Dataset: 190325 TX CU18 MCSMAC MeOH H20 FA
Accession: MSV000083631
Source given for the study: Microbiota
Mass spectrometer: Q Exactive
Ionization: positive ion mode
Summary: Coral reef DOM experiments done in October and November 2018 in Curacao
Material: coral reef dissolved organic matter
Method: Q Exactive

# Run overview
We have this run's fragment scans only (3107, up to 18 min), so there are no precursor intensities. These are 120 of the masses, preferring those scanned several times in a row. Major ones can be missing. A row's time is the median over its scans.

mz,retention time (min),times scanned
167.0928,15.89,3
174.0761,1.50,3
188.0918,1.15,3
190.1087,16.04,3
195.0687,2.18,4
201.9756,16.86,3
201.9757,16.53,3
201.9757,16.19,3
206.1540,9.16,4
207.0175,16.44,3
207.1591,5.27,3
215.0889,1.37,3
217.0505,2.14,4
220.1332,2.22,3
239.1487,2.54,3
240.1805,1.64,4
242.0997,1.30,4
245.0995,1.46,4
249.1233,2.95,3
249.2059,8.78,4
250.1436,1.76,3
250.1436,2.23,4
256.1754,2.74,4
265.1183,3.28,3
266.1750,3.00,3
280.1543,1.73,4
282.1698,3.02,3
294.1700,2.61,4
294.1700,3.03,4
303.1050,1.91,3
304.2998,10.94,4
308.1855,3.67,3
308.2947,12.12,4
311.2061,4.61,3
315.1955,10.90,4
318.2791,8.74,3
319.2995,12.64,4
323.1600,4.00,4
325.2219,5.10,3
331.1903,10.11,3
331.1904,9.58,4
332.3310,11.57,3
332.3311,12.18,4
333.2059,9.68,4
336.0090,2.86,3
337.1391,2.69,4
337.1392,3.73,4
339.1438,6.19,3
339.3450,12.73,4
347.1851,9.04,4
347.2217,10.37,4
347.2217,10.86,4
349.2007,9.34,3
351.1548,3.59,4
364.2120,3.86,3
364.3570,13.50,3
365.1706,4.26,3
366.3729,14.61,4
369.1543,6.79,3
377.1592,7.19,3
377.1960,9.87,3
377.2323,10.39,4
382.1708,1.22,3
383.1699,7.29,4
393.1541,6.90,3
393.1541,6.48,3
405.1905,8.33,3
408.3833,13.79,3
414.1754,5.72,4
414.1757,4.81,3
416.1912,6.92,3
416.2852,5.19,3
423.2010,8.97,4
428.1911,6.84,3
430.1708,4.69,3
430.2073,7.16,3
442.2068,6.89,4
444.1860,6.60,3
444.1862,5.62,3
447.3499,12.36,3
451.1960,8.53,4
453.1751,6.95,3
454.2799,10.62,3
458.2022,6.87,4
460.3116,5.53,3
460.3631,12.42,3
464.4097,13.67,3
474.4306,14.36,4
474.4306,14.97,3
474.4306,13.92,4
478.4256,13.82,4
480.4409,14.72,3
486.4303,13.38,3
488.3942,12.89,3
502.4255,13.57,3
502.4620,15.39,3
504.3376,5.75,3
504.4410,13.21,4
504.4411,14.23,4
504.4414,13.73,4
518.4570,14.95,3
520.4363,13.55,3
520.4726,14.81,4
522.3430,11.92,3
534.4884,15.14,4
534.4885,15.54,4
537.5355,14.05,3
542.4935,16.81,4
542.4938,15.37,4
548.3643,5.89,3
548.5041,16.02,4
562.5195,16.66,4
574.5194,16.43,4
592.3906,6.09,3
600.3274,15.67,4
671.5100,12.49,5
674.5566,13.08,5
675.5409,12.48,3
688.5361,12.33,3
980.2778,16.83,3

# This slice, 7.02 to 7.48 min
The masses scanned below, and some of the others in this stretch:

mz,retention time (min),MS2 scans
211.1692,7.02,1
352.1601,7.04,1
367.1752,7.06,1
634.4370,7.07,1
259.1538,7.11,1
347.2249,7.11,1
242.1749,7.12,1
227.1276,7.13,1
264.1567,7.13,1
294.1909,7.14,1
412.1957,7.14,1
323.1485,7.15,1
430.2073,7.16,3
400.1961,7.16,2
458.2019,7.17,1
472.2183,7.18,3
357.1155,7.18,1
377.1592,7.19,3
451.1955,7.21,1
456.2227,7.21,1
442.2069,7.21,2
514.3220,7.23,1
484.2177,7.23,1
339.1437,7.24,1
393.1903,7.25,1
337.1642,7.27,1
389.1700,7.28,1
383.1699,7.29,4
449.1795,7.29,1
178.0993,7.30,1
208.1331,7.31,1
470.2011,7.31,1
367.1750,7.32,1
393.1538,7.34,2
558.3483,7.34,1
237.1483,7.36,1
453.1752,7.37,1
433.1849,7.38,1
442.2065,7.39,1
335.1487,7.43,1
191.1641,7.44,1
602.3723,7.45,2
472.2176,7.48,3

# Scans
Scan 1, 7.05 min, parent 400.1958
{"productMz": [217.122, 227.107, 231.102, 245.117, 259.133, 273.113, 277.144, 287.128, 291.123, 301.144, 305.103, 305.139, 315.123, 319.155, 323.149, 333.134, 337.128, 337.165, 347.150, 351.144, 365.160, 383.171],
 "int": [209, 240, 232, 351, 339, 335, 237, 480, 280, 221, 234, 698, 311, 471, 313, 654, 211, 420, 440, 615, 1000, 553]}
Likely formula C19H26O8 ([M+NH4]+, ion C19H30NO8+).

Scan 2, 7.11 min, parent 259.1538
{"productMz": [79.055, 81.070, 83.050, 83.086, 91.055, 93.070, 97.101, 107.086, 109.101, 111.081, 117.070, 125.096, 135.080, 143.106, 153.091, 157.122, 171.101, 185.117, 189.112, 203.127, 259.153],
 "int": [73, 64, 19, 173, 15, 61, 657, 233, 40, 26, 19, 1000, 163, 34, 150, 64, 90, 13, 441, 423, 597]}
The ion is C13H23O5+. Possibly formed in the source.

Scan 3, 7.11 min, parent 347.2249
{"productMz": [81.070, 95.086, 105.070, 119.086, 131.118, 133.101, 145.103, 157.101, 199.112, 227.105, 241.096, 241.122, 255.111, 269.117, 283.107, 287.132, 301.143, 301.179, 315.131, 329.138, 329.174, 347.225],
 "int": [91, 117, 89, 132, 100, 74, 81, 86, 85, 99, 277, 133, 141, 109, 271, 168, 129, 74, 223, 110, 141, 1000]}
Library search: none. No confident formula. Fragments with one fitting formula: 131.118 C6H15N2O+, 119.086 C9H11+, 105.070 C8H9+, 95.086 C7H11+, 81.070 C6H9+.

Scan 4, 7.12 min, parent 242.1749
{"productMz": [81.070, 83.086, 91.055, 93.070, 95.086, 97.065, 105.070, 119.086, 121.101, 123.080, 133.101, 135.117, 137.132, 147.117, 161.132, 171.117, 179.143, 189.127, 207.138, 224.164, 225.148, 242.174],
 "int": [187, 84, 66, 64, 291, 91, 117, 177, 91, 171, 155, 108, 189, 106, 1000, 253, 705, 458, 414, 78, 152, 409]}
The ion is C13H24NO3+.

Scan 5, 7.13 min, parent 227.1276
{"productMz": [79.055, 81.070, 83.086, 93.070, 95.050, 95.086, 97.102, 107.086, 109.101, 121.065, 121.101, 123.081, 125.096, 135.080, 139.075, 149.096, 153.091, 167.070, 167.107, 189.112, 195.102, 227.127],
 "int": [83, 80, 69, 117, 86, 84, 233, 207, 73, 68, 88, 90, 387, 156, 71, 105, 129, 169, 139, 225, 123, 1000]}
The ion is C12H19O4+.

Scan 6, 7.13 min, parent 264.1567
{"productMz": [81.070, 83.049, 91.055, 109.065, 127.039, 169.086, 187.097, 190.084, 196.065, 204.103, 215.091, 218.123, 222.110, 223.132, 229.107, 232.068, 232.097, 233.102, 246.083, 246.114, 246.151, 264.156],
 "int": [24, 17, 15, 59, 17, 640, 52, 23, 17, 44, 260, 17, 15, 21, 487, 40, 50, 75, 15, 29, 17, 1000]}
The ion is C13H23NNaO3+. Another ion of the same compound would help confirm this.

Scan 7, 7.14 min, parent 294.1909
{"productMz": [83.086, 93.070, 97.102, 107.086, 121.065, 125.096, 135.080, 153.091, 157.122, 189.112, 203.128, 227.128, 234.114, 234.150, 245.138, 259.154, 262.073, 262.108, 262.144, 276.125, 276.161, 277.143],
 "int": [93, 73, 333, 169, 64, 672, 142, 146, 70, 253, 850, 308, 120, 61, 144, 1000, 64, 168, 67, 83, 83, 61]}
Likely formula C13H24O6 ([M+NH4]+, ion C13H28NO6+).
Chance of each structure for C13H24O6 [M+NH4]+:
  9-O-(2,3-dihydroxypropyl) 1-O-methyl nonanedioate, COC(=O)CCCCCCCC(=O)OCC(O)CO (in silico): 0.09
  COC(=O)CCCCCCCC(=O)OC(CO)CO (in silico): 0.03
  none of these: 0.88

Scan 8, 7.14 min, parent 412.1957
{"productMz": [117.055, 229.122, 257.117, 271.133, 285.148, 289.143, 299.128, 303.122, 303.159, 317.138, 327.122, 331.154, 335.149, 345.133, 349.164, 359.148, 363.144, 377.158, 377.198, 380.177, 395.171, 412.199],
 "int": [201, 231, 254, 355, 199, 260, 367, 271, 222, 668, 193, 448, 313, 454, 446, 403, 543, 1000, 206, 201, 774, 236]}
Likely formula C20H26O8 ([M+NH4]+, ion C20H30NO8+).

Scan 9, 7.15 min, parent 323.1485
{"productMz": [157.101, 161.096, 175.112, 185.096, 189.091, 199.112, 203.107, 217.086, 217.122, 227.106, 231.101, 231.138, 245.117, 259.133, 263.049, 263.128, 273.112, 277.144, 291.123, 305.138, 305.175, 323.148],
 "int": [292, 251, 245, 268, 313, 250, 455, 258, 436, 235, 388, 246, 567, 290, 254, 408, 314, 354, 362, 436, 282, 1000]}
The ion is C17H23O6+.

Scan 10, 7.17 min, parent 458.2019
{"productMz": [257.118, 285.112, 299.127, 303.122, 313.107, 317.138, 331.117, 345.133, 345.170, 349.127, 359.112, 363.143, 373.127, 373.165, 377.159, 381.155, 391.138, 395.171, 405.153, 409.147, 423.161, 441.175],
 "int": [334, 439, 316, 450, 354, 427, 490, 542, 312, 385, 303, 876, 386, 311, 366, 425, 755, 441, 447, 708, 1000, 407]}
Likely formula C21H28O10 ([M+NH4]+, ion C21H32NO10+).

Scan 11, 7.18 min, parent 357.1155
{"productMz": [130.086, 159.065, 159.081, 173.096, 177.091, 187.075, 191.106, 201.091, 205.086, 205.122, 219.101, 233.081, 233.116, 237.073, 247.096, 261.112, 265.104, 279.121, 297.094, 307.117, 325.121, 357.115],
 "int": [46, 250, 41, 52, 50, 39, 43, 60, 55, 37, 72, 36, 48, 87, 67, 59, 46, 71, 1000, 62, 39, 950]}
Best ion formula, uncertain: C14H22NaO9+. This spectrum alone may not be enough to confirm it.

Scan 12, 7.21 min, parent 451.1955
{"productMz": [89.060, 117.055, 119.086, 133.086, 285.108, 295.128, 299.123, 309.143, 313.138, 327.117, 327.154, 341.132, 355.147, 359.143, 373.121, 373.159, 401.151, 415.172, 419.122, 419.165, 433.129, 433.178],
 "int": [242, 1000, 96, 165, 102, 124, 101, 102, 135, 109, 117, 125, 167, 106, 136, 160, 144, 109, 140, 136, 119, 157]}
Best ion formula, uncertain: C23H31O9+. A better scan would help confirm this.

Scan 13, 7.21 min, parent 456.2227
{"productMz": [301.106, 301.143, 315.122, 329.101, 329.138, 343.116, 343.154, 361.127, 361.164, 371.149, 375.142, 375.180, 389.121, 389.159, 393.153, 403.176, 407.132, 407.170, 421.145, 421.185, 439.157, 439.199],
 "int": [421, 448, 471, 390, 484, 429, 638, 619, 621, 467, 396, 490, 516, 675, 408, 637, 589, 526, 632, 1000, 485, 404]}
Likely formula C22H30O9 ([M+NH4]+, ion C22H34NO9+).

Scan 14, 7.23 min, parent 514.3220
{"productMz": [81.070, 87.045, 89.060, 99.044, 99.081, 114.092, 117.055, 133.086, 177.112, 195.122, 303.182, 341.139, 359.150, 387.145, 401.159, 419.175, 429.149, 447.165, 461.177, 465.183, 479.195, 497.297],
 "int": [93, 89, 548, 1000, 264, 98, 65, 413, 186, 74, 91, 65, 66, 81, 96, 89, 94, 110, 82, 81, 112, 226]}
Likely formula C23H44O11 ([M+NH4]+, ion C23H48NO11+).

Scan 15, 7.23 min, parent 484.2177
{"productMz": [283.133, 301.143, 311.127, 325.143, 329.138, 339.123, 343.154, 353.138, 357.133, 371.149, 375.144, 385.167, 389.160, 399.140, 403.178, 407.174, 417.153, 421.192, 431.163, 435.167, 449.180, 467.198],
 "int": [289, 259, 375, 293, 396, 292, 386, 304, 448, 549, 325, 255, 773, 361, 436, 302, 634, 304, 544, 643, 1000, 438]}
Likely formula C23H30O10 ([M+NH4]+, ion C23H34NO10+).

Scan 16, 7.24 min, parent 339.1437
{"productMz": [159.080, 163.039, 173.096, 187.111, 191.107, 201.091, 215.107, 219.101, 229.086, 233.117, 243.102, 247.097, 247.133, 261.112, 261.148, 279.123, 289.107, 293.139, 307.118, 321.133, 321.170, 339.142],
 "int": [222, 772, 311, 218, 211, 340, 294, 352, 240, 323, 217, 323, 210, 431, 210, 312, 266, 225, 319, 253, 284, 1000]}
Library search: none. No confident formula. Neutral losses: H2O to 321.133, CH4O to 307.118, CH2O2 to 293.139, C2H4O2 to 279.123. Fragments with one fitting formula: 173.096 C12H13O+, 159.080 C11H11O+.

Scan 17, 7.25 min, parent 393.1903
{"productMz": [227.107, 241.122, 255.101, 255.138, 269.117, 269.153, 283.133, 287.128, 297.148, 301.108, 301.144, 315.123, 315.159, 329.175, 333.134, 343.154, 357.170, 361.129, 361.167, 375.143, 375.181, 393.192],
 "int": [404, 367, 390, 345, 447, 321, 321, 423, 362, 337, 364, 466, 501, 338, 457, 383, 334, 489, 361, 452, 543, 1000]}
Likely formula C21H28O7 ([M+H]+, ion C21H29O7+).

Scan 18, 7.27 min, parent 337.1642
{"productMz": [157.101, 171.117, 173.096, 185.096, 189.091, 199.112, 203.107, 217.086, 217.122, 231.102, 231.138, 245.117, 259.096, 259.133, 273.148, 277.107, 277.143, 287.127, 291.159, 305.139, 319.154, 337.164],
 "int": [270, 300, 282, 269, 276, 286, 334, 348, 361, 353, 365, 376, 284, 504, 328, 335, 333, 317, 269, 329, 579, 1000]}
Likely formula C18H24O6 ([M+H]+, ion C18H25O6+).

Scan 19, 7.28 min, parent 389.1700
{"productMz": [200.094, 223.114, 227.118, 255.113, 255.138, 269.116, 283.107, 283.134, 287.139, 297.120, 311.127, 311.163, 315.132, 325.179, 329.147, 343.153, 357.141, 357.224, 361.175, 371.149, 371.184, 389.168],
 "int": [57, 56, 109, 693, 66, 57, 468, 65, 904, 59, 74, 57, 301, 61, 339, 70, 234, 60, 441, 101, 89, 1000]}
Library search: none. No confident formula. Neutral losses: CO to 361.175, C6H10O5 to 227.118.

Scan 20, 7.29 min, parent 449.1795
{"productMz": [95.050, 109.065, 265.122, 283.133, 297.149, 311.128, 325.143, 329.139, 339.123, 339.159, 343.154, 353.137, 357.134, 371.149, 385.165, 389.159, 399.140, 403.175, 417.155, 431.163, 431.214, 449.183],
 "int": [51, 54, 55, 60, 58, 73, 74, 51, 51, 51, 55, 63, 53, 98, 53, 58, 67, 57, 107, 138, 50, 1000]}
Elutes with scan 15, and together they fit one molecule, C23H30O10, as [M+NH4]+ there and [M+H-H2O]+ here. Going by this scan only: Likely metal adduct ion.

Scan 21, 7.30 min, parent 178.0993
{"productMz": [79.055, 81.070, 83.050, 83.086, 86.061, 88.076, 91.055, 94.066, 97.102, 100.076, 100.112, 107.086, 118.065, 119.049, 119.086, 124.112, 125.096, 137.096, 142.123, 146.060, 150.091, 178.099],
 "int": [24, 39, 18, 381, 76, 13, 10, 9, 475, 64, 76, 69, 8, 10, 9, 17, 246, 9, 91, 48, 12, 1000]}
Tentatively 8-chlorooctanamide, NC(=O)CCCCCCCCl (C8H16ClNO, [M+H]+). Likely class: Fatty Acyls.
Chance of each structure for C8H16ClNO [M+H]+:
  8-chlorooctanamide, NC(=O)CCCCCCCCl: 0.64
  none of these: 0.36

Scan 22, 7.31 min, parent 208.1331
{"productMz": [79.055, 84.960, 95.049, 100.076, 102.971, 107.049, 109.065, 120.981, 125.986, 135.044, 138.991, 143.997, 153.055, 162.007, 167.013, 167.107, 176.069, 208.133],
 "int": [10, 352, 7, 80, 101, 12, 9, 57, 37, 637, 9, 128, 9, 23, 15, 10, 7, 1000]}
The ion is C12H18NO2+. Likely class: Benzene and substituted derivatives.

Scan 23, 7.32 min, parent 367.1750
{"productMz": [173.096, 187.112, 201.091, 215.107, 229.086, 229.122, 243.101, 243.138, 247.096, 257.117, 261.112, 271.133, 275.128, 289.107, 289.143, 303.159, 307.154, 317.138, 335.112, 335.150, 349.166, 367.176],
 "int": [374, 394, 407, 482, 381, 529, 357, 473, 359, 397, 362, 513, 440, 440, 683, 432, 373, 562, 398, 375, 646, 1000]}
Likely formula C19H26O7 ([M+H]+, ion C19H27O7+).

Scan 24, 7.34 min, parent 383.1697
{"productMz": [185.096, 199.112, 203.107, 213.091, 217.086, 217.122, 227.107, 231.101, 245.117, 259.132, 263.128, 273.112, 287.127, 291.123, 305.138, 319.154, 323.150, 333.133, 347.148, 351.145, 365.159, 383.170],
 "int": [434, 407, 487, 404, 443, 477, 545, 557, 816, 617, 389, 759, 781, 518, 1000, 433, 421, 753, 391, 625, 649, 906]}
Likely formula C19H26O8 ([M+H]+, ion C19H27O8+).

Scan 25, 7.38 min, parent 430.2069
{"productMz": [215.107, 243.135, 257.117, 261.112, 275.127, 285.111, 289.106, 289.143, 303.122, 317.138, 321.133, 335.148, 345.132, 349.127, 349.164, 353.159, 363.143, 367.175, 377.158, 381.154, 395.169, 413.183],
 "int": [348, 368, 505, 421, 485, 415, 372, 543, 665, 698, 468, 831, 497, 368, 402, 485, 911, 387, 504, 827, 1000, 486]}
Likely formula C20H28O9 ([M+NH4]+, ion C20H32NO9+).

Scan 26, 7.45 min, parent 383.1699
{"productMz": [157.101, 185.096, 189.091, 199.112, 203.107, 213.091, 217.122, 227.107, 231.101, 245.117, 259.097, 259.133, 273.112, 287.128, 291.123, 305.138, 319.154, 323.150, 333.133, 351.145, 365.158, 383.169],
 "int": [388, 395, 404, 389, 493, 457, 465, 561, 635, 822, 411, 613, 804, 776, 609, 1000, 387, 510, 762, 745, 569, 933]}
Likely formula C19H26O8 ([M+H]+, ion C19H27O8+).

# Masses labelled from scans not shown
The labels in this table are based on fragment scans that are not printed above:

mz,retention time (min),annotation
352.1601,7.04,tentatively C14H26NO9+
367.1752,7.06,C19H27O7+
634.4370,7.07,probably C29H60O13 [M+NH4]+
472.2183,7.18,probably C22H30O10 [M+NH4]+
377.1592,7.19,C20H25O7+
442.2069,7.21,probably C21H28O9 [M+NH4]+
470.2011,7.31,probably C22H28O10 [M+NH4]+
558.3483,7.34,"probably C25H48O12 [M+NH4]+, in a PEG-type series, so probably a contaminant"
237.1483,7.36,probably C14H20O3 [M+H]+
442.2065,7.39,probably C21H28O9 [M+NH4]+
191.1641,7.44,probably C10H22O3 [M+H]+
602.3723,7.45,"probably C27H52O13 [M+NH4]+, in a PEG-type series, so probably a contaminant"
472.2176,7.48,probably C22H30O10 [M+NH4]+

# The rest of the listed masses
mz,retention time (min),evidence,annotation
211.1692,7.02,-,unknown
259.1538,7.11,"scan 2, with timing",probably [M+H-H2O]+ of the molecule that gives 294.1909 (C13H24O6)
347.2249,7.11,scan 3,unknown
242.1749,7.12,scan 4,C13H24NO3+
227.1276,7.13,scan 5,C12H19O4+
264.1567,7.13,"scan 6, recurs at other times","probably C13H23NNaO3+ (perhaps background, or a peak's tail)"
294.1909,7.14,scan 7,probably C13H24O6 [M+NH4]+
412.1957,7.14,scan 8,probably C20H26O8 [M+NH4]+
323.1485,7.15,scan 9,C17H23O6+
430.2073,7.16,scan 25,probably C20H28O9 [M+NH4]+
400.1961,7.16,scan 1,probably C19H26O8 [M+NH4]+
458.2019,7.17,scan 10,probably C21H28O10 [M+NH4]+
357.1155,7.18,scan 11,tentatively C14H22NaO9+
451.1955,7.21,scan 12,tentatively C23H31O9+
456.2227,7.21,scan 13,probably C22H30O9 [M+NH4]+
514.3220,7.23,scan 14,"probably C23H44O11 [M+NH4]+, in a PEG-type series, so probably a contaminant"
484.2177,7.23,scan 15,probably C23H30O10 [M+NH4]+
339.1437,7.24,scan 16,unknown
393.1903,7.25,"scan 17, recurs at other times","probably C21H28O7 [M+H]+ (perhaps background, or a peak's tail)"
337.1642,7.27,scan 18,probably C18H24O6 [M+H]+
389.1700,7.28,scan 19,unknown
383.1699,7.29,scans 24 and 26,probably C19H26O8 [M+H]+
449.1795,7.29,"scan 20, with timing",probably [M+H-H2O]+ of the molecule that gives 484.2177 (C23H30O10)
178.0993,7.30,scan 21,"tentatively 8-chlorooctanamide, C8H16ClNO [M+H]+"
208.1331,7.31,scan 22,C12H18NO2+
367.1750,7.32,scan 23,probably C19H26O7 [M+H]+
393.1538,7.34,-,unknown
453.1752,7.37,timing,probably [M+H]+ of the molecule that gives 470.2011 (C22H28O10)
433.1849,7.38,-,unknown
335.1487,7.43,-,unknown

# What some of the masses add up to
- At 7.14 min, 2 masses probably come from one molecule, C13H24O6: 294.1909 [M+NH4]+ and 259.1538 [M+H-H2O]+.
- At 7.23 min, 2 masses probably come from one molecule, C23H30O10: 484.2177 [M+NH4]+ and 449.1795 [M+H-H2O]+.
- At 7.31 min, 2 masses probably come from one molecule, C22H28O10: 470.2011 [M+NH4]+ and 453.1752 [M+H]+.